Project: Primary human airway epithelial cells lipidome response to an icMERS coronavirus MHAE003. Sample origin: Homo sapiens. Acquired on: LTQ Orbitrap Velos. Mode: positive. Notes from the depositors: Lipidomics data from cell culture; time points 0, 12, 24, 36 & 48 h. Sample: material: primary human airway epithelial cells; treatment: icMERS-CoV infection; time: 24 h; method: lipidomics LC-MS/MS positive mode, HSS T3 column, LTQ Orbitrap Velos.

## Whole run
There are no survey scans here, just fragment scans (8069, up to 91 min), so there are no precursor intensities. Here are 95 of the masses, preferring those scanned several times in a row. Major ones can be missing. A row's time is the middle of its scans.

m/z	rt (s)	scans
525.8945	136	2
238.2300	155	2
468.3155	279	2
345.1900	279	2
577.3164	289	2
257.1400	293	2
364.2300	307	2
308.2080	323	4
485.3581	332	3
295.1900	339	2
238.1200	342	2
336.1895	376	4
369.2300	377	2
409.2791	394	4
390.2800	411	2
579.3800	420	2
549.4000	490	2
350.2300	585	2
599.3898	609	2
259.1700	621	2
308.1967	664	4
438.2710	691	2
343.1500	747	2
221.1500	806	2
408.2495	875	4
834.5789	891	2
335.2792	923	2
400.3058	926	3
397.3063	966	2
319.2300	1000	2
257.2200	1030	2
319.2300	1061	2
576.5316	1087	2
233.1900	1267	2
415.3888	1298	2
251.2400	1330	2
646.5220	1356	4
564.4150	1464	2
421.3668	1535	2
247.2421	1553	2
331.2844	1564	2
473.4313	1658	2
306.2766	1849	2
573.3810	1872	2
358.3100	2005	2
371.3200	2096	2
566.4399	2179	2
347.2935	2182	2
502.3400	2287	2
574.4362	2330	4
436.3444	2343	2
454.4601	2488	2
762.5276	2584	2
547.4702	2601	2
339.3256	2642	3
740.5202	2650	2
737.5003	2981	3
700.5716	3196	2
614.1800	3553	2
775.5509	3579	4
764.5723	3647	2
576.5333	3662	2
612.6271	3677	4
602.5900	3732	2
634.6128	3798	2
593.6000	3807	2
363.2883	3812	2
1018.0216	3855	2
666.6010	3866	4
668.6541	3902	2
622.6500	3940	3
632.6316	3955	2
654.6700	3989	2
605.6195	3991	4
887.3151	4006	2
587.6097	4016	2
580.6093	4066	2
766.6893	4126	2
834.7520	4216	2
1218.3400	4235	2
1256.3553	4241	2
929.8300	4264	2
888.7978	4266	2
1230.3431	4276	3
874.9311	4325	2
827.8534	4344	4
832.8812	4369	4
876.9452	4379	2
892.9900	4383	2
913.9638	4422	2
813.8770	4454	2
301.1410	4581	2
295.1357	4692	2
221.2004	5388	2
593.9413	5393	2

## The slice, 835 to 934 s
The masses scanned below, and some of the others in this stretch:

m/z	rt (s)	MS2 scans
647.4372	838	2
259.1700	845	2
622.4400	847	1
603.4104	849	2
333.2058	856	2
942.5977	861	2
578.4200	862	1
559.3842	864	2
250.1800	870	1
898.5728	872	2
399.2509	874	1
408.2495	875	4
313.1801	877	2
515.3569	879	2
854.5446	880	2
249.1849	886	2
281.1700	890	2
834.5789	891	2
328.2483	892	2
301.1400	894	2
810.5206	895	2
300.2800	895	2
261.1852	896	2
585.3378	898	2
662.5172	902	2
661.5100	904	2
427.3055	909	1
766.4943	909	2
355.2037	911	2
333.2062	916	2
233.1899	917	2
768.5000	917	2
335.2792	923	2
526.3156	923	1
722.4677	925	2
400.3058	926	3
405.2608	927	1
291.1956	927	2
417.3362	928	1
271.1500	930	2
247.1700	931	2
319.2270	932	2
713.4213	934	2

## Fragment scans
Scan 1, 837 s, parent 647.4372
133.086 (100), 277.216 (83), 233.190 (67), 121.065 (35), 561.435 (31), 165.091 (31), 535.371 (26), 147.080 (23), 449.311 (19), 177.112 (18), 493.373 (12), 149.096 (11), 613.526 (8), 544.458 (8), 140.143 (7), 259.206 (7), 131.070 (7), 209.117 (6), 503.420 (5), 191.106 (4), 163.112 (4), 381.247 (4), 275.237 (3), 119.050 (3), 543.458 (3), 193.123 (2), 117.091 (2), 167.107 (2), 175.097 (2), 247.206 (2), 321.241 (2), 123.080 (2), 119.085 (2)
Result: C34H63O11+; most likely C34H62O11 as [M+H]+. No structure assigned.
Peaks:
- 121.065: C8H9O+
- 131.070: C6H11O3+
- 133.086: C6H13O3+
- 147.080: C10H11O+
- 149.096: C10H13O+
- 163.112: C11H15O+
- 165.091: C10H13O2+
- 177.112: C8H17O4+
- 191.106: C12H15O2+
- 209.117: C12H17O3+
- 233.190: C16H25O+
- 259.206: C18H27O+
- 277.216: C18H29O2+
- 381.247: C18H37O8+
- 449.311: C23H45O8+
- 493.373: C26H53O8+
- 561.435: C31H61O8+ (loss of C3H2O3)
Possible structures for C34H62O11 [M+H]+ (probability):
- 45% Oxtoxynol-10, CC(C)(C)CC(C)(C)c1ccc(OCCOCCOCCOCCOCCOCCOCCOCCOCCOCCO)cc1
- 10% CCCCCCCCc1ccc(OCCOCCOCCOCCOCCOCCOCCOCCOCCOCCO)cc1
- 4% CC(C)(C)CC(C)(C)c1ccccc1OCCOCCOCCOCCOCCOCCOCCOCCOCCOCCO
- 41% not listed

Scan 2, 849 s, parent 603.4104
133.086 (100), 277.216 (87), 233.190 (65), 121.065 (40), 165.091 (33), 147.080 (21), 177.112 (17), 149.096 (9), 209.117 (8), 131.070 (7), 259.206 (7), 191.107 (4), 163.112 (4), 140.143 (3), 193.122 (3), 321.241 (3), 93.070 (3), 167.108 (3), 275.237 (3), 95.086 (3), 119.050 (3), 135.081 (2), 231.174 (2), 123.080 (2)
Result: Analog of Nonoxynol-9 (CCCCCCCCCc1ccc(OCCOCCOCCOCCOCCOCCOCCOCCOCCO)cc1); mass difference -14.0157, -CH2. That gives C32H58O10 ([M+H]+). Reads as one CH2 fewer (demethylated form or lower homolog). The formula is firmer than the structure.
Peaks:
- 121.065: C8H9O+
- 133.086: C6H13O3+
- 147.080: C10H11O+
- 165.091: C10H13O2+
- 177.112: C8H17O4+
- 209.117: C12H17O3+
- 233.190: C16H25O+
- 277.216: C18H29O2+
- 321.241: C20H33O3+

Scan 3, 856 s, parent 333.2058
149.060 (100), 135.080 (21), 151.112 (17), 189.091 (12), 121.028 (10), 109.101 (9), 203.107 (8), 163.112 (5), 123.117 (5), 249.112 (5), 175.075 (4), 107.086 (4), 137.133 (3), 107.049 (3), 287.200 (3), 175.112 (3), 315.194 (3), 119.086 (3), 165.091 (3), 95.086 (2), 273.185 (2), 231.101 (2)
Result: The ion is C20H29O4+.
Peaks:
- 109.101: C8H13+
- 121.028: C7H5O2+
- 123.117: C9H15+
- 135.080: C9H11O+
- 149.060: C9H9O2+
- 151.112: C10H15O+
- 163.112: C11H15O+
- 189.091: C12H13O2+
- 203.107: C13H15O2+
- 249.112: C14H17O4+ (loss of C6H12)

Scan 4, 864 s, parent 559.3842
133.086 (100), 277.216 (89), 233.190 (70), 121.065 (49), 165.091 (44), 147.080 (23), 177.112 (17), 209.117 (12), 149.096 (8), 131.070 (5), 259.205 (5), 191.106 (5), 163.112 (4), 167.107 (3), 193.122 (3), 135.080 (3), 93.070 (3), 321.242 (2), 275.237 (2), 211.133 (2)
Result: Level 3: related to the [M+H]+ ion of Nonoxynol-9, CCCCCCCCCc1ccc(OCCOCCOCCOCCOCCOCCOCCOCCOCCO)cc1, with -C3H6O (-58.0419 Da). Formula C30H54O9, [M+H]+. The link is tentative.
Peaks:
- 121.065: C8H9O+
- 133.086: C6H13O3+
- 147.080: C10H11O+
- 165.091: C10H13O2+
- 177.112: C8H17O4+
- 209.117: C12H17O3+
- 211.133: C12H19O3+
- 233.190: C16H25O+
- 277.216: C18H29O2+

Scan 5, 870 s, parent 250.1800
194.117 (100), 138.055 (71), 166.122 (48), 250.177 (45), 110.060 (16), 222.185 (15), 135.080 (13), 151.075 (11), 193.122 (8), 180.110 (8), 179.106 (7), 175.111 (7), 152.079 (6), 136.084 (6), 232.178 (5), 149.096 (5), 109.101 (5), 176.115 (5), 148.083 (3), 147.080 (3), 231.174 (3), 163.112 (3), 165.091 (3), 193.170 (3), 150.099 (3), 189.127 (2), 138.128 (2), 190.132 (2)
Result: C15H24NO2+; most likely C15H23NO2 as [M+H]+. No structure assigned.
Peaks:
- 109.101: C8H13+
- 110.060: C6H8NO+
- 135.080: C9H11O+
- 138.055: C7H8NO2+
- 149.096: C10H13O+
- 151.075: C9H11O2+ (loss of C6H13N)
- 166.122: C10H16NO+ (loss of C5H8O)
- 175.111: C12H15O+ (loss of C3H9NO)
- 179.106: C11H15O2+ (loss of C4H9N)
- 193.122: C12H17O2+ (loss of C3H7N)
- 194.117: C11H16NO2+ (loss of C4H8)
- 222.185: C14H24NO+ (loss of CO)
- 250.177: C15H24NO2+ precursor

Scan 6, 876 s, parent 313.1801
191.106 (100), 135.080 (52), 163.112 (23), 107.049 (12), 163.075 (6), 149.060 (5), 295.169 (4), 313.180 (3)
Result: The ion is C20H25O3+.
Peaks:
- 107.049: C7H7O+
- 135.080: C9H11O+
- 149.060: C9H9O2+
- 163.075: C10H11O2+
- 163.112: C11H15O+
- 191.106: C12H15O2+
- 313.180: C20H25O3+ precursor

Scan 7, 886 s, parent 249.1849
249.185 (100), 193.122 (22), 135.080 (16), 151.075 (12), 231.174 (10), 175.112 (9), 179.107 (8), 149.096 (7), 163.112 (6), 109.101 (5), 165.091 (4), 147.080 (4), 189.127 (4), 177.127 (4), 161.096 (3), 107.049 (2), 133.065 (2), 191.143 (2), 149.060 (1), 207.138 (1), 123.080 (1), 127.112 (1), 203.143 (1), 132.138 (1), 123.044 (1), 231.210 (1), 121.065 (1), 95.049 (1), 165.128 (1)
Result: The ion is C16H25O2+.
Peaks:
- 107.049: C7H7O+
- 109.101: C8H13+
- 123.044: C7H7O2+
- 123.080: C8H11O+
- 127.112: C8H15O+
- 133.065: C9H9O+
- 135.080: C9H11O+
- 147.080: C10H11O+
- 149.060: C9H9O2+
- 149.096: C10H13O+
- 151.075: C9H11O2+ (loss of C7H14)
- 161.096: C11H13O+ (loss of C5H12O)
- 163.112: C11H15O+ (loss of C5H10O)
- 165.091: C10H13O2+ (loss of C6H12)
- 175.112: C12H15O+ (loss of C4H10O)
- 177.127: C12H17O+ (loss of C4H8O)
- 179.107: C11H15O2+ (loss of C5H10)
- 189.127: C13H17O+ (loss of C3H8O)
- 191.143: C13H19O+ (loss of C3H6O)
- 193.122: C12H17O2+ (loss of C4H8)
- 203.143: C14H19O+ (loss of C2H6O)
- 207.138: C13H19O2+ (loss of C3H6)
- 231.174: C16H23O+ (loss of H2O)
- 249.185: C16H25O2+ precursor

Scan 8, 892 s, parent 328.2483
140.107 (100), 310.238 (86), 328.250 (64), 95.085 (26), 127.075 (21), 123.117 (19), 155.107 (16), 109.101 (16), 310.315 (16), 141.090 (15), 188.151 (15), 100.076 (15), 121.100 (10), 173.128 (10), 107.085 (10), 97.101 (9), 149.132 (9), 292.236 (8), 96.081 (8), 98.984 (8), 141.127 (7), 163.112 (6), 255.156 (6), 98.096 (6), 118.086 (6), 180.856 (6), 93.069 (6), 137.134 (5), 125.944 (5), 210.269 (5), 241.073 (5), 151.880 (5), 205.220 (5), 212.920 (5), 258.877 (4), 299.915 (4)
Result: Best ion formula, uncertain: C18H34NO4+.
Peaks:
- 93.069: C7H9+
- 95.085: C7H11+
- 96.081: C6H10N+
- 97.101: C7H13+
- 98.096: C6H12N+
- 100.076: C5H10NO+
- 107.085: C8H11+
- 109.101: C8H13+
- 118.086: C5H12NO2+
- 121.100: C9H13+
- 123.117: C9H15+
- 127.075: C7H11O2+
- 140.107: C8H14NO+
- 141.090: C8H13O2+
- 141.127: C9H17O+
- 149.132: C11H17+
- 155.107: C9H15O2+
- 163.112: C11H15O+
- 310.238: C18H32NO3+ (loss of H2O)
- 328.250: C18H34NO4+ precursor

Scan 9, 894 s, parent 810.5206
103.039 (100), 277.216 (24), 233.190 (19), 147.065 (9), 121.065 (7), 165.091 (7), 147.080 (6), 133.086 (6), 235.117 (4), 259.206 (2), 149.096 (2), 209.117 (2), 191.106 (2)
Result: C40H76NO15+; most likely C40H72O15 as [M+NH4]+. No structure assigned. Likely class: Benzene and substituted derivatives.
Peaks:
- 103.039: C4H7O3+
- 121.065: C8H9O+
- 133.086: C6H13O3+
- 147.065: C6H11O4+
- 147.080: C10H11O+
- 165.091: C10H13O2+
- 233.190: C16H25O+
- 277.216: C18H29O2+
Possible structures for C40H72O15 [M+NH4]+ (probability):
- 25% CCCCCCCCc1ccc(OCCOCCOCCOCCOCCOCCOCCOCCOCCOCCOCCOCCOCC(=O)O)cc1
- 13% CC(C)(C)CC(C)(C)c1ccc(OCCOCCOCCOCCOCCOCCOCCOCCOCCOCCOCCOCCOCC(=O)O)cc1 (in silico)
- 62% not listed

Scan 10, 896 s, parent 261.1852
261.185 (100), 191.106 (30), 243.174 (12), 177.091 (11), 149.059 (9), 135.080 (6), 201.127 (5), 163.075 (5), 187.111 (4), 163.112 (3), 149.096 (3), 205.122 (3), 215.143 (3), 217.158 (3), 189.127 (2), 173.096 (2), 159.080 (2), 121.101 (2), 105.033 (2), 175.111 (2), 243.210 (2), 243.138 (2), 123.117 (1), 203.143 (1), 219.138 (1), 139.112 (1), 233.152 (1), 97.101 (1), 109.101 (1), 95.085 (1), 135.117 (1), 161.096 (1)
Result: C17H25O2+; most likely C17H24O2 as [M+H]+. No structure assigned.
Peaks:
- 105.033: C7H5O+
- 121.101: C9H13+
- 123.117: C9H15+
- 135.080: C9H11O+
- 139.112: C9H15O+
- 149.059: C9H9O2+
- 149.096: C10H13O+
- 159.080: C11H11O+
- 163.075: C10H11O2+ (loss of C7H14)
- 163.112: C11H15O+ (loss of C6H10O)
- 173.096: C12H13O+ (loss of C5H12O)
- 175.111: C12H15O+ (loss of C5H10O)
- 177.091: C11H13O2+ (loss of C6H12)
- 187.111: C13H15O+ (loss of C4H10O)
- 189.127: C13H17O+ (loss of C4H8O)
- 191.106: C12H15O2+ (loss of C5H10)
- 201.127: C14H17O+ (loss of C3H8O)
- 203.143: C14H19O+ (loss of C3H6O)
- 205.122: C13H17O2+ (loss of C4H8)
- 215.143: C15H19O+ (loss of C2H6O)
- 217.158: C15H21O+ (loss of C2H4O)
- 219.138: C14H19O2+ (loss of C3H6)
- 243.174: C17H23O+ (loss of H2O)
- 261.185: C17H25O2+ precursor

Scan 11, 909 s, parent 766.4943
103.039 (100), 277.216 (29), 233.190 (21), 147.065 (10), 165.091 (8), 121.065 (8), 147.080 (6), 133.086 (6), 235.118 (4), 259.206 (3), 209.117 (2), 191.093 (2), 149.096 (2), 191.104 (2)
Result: C38H72NO14+; most likely C38H68O14 as [M+NH4]+. No structure assigned.
Peaks:
- 103.039: C4H7O3+
- 121.065: C8H9O+
- 133.086: C6H13O3+
- 147.065: C6H11O4+
- 147.080: C10H11O+
- 165.091: C10H13O2+
- 233.190: C16H25O+
- 235.118: C10H19O6+
- 277.216: C18H29O2+
Possible structures for C38H68O14 [M+NH4]+ (probability):
- 20% CCCCCCCCc1ccc(OCCOCCOCCOCCOCCOCCOCCOCCOCCOCCOCCOCC(=O)O)cc1
- 13% CC(C)(C)CC(C)(C)c1ccc(OCCOCCOCCOCCOCCOCCOCCOCCOCCOCCOCCOCC(=O)O)cc1 (in silico)
- 67% not listed

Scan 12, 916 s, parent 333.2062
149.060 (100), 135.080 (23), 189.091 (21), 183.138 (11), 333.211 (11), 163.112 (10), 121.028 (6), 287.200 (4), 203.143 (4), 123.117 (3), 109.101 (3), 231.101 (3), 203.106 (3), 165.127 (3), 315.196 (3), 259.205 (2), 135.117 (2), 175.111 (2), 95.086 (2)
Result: The ion is C20H29O4+.
Peaks:
- 121.028: C7H5O2+
- 135.080: C9H11O+
- 149.060: C9H9O2+
- 163.112: C11H15O+
- 183.138: C11H19O2+
- 189.091: C12H13O2+

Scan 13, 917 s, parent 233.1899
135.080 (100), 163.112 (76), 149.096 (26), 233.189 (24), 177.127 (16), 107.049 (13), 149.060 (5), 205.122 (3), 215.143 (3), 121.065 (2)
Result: The ion is C16H25O+.
Peaks:
- 107.049: C7H7O+
- 135.080: C9H11O+ (loss of C7H14)
- 149.096: C10H13O+ (loss of C6H12)
- 163.112: C11H15O+ (loss of C5H10)
- 177.127: C12H17O+ (loss of C4H8)
- 233.189: C16H25O+ precursor
Possible structures for C16H24O [M+H]+ (probability):
- 6% 6-ethoxy-1,1,4,4-tetramethyl-2,3-dihydronaphthalene, CCOc1ccc2c(c1)C(C)(C)CCC2(C)C
- 5% 3-ethyl-5,5,8,8-tetramethyl-6,7-dihydronaphthalen-2-ol, CCc1cc2c(cc1O)C(C)(C)CCC2(C)C
- 89% not listed

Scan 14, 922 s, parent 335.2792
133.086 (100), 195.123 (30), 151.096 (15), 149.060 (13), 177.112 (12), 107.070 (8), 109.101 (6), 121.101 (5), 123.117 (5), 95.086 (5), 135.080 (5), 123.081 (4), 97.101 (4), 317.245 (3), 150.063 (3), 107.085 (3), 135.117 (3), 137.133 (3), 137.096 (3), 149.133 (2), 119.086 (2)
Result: C18H39O5+; most likely C18H38O5 as [M+H]+. No structure assigned. Likely class: Organooxygen compounds.
Peaks:
- 95.086: C7H11+
- 107.070: C4H11O3+
- 109.101: C8H13+
- 121.101: C9H13+
- 123.081: C8H11O+
- 123.117: C9H15+
- 135.080: C9H11O+
- 151.096: C6H15O4+
- 195.123: C8H19O5+
Possible structures for C18H38O5 [M+H]+ (probability):
- 43% 2-[2-[2-(2-decoxyethoxy)ethoxy]ethoxy]ethanol, CCCCCCCCCCOCCOCCOCCOCCO
- 57% not listed

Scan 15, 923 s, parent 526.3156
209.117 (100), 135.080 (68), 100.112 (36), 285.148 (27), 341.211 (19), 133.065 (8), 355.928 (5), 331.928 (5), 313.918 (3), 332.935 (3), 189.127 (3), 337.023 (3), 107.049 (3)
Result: The ion is C31H44NO6+. Likely class: Benzene and substituted derivatives.
Peaks:
- 133.065: C9H9O+
- 135.080: C9H11O+
- 209.117: C12H17O3+
- 285.148: C18H21O3+
- 341.211: C22H29O3+

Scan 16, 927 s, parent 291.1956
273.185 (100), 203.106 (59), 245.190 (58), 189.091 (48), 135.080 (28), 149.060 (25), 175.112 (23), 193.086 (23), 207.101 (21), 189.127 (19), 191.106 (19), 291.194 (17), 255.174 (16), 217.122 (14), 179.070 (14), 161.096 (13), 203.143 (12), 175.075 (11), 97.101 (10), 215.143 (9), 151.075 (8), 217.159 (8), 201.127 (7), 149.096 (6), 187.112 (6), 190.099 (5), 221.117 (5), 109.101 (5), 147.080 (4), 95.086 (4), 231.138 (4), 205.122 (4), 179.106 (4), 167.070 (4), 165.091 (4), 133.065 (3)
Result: The ion is C18H27O3+.
Peaks:
- 95.086: C7H11+
- 97.101: C7H13+
- 109.101: C8H13+
- 135.080: C9H11O+
- 147.080: C10H11O+
- 149.060: C9H9O2+
- 149.096: C10H13O+
- 151.075: C9H11O2+
- 161.096: C11H13O+
- 175.075: C11H11O2+
- 175.112: C12H15O+
- 179.070: C10H11O3+
- 187.112: C13H15O+
- 189.091: C12H13O2+
- 189.127: C13H17O+
- 191.106: C12H15O2+
- 193.086: C11H13O3+ (loss of C7H14)
- 201.127: C14H17O+ (loss of C4H10O2)
- 203.106: C13H15O2+ (loss of C5H12O)
- 203.143: C14H19O+ (loss of C4H8O2)
- 205.122: C13H17O2+ (loss of C5H10O)
- 207.101: C12H15O3+ (loss of C6H12)
- 215.143: C15H19O+ (loss of C3H8O2)
- 217.122: C14H17O2+ (loss of C4H10O)
- 217.159: C15H21O+ (loss of C3H6O2)
- 221.117: C13H17O3+ (loss of C5H10)
- 231.138: C15H19O2+ (loss of C3H8O)
- 245.190: C17H25O+ (loss of CH2O2)
- 255.174: C18H23O+ (loss of 2 H2O)
- 273.185: C18H25O2+ (loss of H2O)
- 291.194: C18H27O3+ precursor

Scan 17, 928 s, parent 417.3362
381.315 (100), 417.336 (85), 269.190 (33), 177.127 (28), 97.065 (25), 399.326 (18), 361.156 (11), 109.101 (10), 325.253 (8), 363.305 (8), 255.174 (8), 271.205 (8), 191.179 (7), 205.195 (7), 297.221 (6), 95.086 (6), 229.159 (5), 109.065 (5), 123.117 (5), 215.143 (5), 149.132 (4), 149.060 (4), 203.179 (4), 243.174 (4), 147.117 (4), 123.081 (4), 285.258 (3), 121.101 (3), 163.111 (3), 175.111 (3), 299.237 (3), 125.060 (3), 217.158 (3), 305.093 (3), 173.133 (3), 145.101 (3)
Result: C27H45O3+; most likely C27H44O3 as [M+H]+. No structure assigned. Likely class: Steroids and steroid derivatives.
Peaks:
- 95.086: C7H11+
- 97.065: C6H9O+
- 109.065: C7H9O+
- 109.101: C8H13+
- 123.117: C9H15+
- 149.060: C9H9O2+
- 149.132: C11H17+
- 177.127: C12H17O+
- 191.179: C14H23+
- 203.179: C15H23+
- 205.195: C15H25+
- 215.143: C15H19O+
- 229.159: C16H21O+
- 243.174: C17H23O+
- 271.205: C19H27O+
- 363.305: C27H39+ (loss of 3 H2O)
- 381.315: C27H41O+ (loss of 2 H2O)
- 399.326: C27H43O2+ (loss of H2O)
- 417.336: C27H45O3+ precursor

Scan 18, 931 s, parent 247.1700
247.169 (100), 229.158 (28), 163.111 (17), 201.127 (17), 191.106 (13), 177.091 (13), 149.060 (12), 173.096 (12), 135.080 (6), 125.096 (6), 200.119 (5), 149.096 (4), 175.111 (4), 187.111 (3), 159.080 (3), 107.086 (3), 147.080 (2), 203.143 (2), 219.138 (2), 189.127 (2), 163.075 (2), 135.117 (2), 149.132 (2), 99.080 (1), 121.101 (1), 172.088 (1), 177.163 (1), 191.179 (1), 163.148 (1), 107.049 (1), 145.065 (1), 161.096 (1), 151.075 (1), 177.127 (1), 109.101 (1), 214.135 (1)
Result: C16H23O2+; most likely C16H22O2 as [M+H]+. No structure assigned.
Peaks:
- 99.080: C6H11O+
- 107.049: C7H7O+
- 107.086: C8H11+
- 121.101: C9H13+
- 125.096: C8H13O+
- 135.080: C9H11O+
- 135.117: C10H15+
- 145.065: C10H9O+
- 147.080: C10H11O+
- 149.060: C9H9O2+ (loss of C7H14)
- 149.096: C10H13O+ (loss of C6H10O)
- 149.132: C11H17+ (loss of C5H6O2)
- 159.080: C11H11O+ (loss of C5H12O)
- 161.096: C11H13O+ (loss of C5H10O)
- 163.075: C10H11O2+ (loss of C6H12)
- 163.111: C11H15O+ (loss of C5H8O)
- 163.148: C12H19+ (loss of C4H4O2)
- 173.096: C12H13O+ (loss of C4H10O)
- 175.111: C12H15O+ (loss of C4H8O)
- 177.091: C11H13O2+ (loss of C5H10)
- 177.163: C13H21+ (loss of C3H2O2)
- 187.111: C13H15O+ (loss of C3H8O)
- 189.127: C13H17O+ (loss of C3H6O)
- 191.106: C12H15O2+ (loss of C4H8)
- 191.179: C14H23+ (loss of C2O2)
- 200.119: C14H16O+•
- 201.127: C14H17O+ (loss of C2H6O)
- 203.143: C14H19O+ (loss of C2H4O)
- 219.138: C14H19O2+ (loss of C2H4)
- 229.158: C16H21O+ (loss of H2O)
- 247.169: C16H23O2+ precursor

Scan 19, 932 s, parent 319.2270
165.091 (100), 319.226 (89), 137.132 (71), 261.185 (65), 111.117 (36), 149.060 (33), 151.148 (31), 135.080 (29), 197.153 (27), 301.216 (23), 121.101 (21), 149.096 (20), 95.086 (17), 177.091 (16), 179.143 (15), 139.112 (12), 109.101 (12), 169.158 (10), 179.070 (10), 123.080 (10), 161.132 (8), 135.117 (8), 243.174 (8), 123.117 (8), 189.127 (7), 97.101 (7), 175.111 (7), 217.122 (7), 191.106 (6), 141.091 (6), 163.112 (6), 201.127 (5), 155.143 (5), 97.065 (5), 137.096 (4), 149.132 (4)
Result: The ion is C20H31O3+.
Peaks:
- 95.086: C7H11+
- 97.065: C6H9O+
- 97.101: C7H13+
- 109.101: C8H13+
- 111.117: C8H15+
- 121.101: C9H13+
- 123.080: C8H11O+
- 123.117: C9H15+
- 135.080: C9H11O+
- 135.117: C10H15+
- 137.096: C9H13O+
- 137.132: C10H17+
- 139.112: C9H15O+
- 141.091: C8H13O2+
- 149.060: C9H9O2+
- 149.096: C10H13O+
- 149.132: C11H17+
- 151.148: C11H19+
- 155.143: C10H19O+
- 161.132: C12H17+
- 163.112: C11H15O+
- 165.091: C10H13O2+
- 169.158: C11H21O+
- 175.111: C12H15O+
- 177.091: C11H13O2+
- 179.070: C10H11O3+
- 179.143: C12H19O+
- 189.127: C13H17O+
- 191.106: C12H15O2+
- 197.153: C12H21O2+
- 201.127: C14H17O+
- 217.122: C14H17O2+
- 243.174: C17H23O+ (loss of C3H8O2)
- 261.185: C17H25O2+ (loss of C3H6O)
- 301.216: C20H29O2+ (loss of H2O)
- 319.226: C20H31O3+ precursor

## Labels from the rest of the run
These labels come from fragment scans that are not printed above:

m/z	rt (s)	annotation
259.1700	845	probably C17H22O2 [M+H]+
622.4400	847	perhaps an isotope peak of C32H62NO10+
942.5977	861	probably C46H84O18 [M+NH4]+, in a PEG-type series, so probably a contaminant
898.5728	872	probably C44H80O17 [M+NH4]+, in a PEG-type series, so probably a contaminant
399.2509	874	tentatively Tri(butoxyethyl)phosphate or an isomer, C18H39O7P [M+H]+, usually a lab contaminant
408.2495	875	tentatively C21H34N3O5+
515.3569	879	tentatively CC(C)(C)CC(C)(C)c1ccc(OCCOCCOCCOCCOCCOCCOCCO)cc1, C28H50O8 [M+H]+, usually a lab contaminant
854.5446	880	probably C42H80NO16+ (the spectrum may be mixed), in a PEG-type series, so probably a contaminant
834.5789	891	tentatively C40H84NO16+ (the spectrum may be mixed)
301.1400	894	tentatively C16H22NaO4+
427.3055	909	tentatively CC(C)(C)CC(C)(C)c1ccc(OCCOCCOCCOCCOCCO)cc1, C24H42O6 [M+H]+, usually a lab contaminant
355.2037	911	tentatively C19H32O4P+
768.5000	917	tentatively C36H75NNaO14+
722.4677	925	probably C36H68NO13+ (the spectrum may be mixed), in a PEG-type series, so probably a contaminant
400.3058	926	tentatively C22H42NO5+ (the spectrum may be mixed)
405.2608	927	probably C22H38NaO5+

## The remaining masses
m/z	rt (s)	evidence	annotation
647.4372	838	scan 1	probably C34H62O11 [M+H]+
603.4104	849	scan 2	probably C32H58O10 [M+H]+
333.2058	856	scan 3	C20H29O4+
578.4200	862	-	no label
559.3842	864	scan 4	probably C30H54O9 [M+H]+
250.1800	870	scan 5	probably C15H23NO2 [M+H]+
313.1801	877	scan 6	C20H25O3+
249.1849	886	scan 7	C16H25O2+
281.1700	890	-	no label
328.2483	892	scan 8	tentatively C18H34NO4+
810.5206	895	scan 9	probably C40H72O15 [M+NH4]+, in a PEG-type series, so probably a contaminant
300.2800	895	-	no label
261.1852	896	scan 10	probably C17H24O2 [M+H]+
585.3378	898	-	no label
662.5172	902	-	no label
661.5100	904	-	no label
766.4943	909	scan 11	probably C38H68O14 [M+NH4]+, in a PEG-type series, so probably a contaminant
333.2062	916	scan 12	C20H29O4+
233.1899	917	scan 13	C16H25O+
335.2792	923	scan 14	probably C18H38O5 [M+H]+
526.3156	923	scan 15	C31H44NO6+
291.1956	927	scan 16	C18H27O3+
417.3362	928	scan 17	probably C27H44O3 [M+H]+
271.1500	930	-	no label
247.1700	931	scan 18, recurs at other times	probably C16H22O2 [M+H]+ (perhaps background, or a peak's tail)
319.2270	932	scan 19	C20H31O3+
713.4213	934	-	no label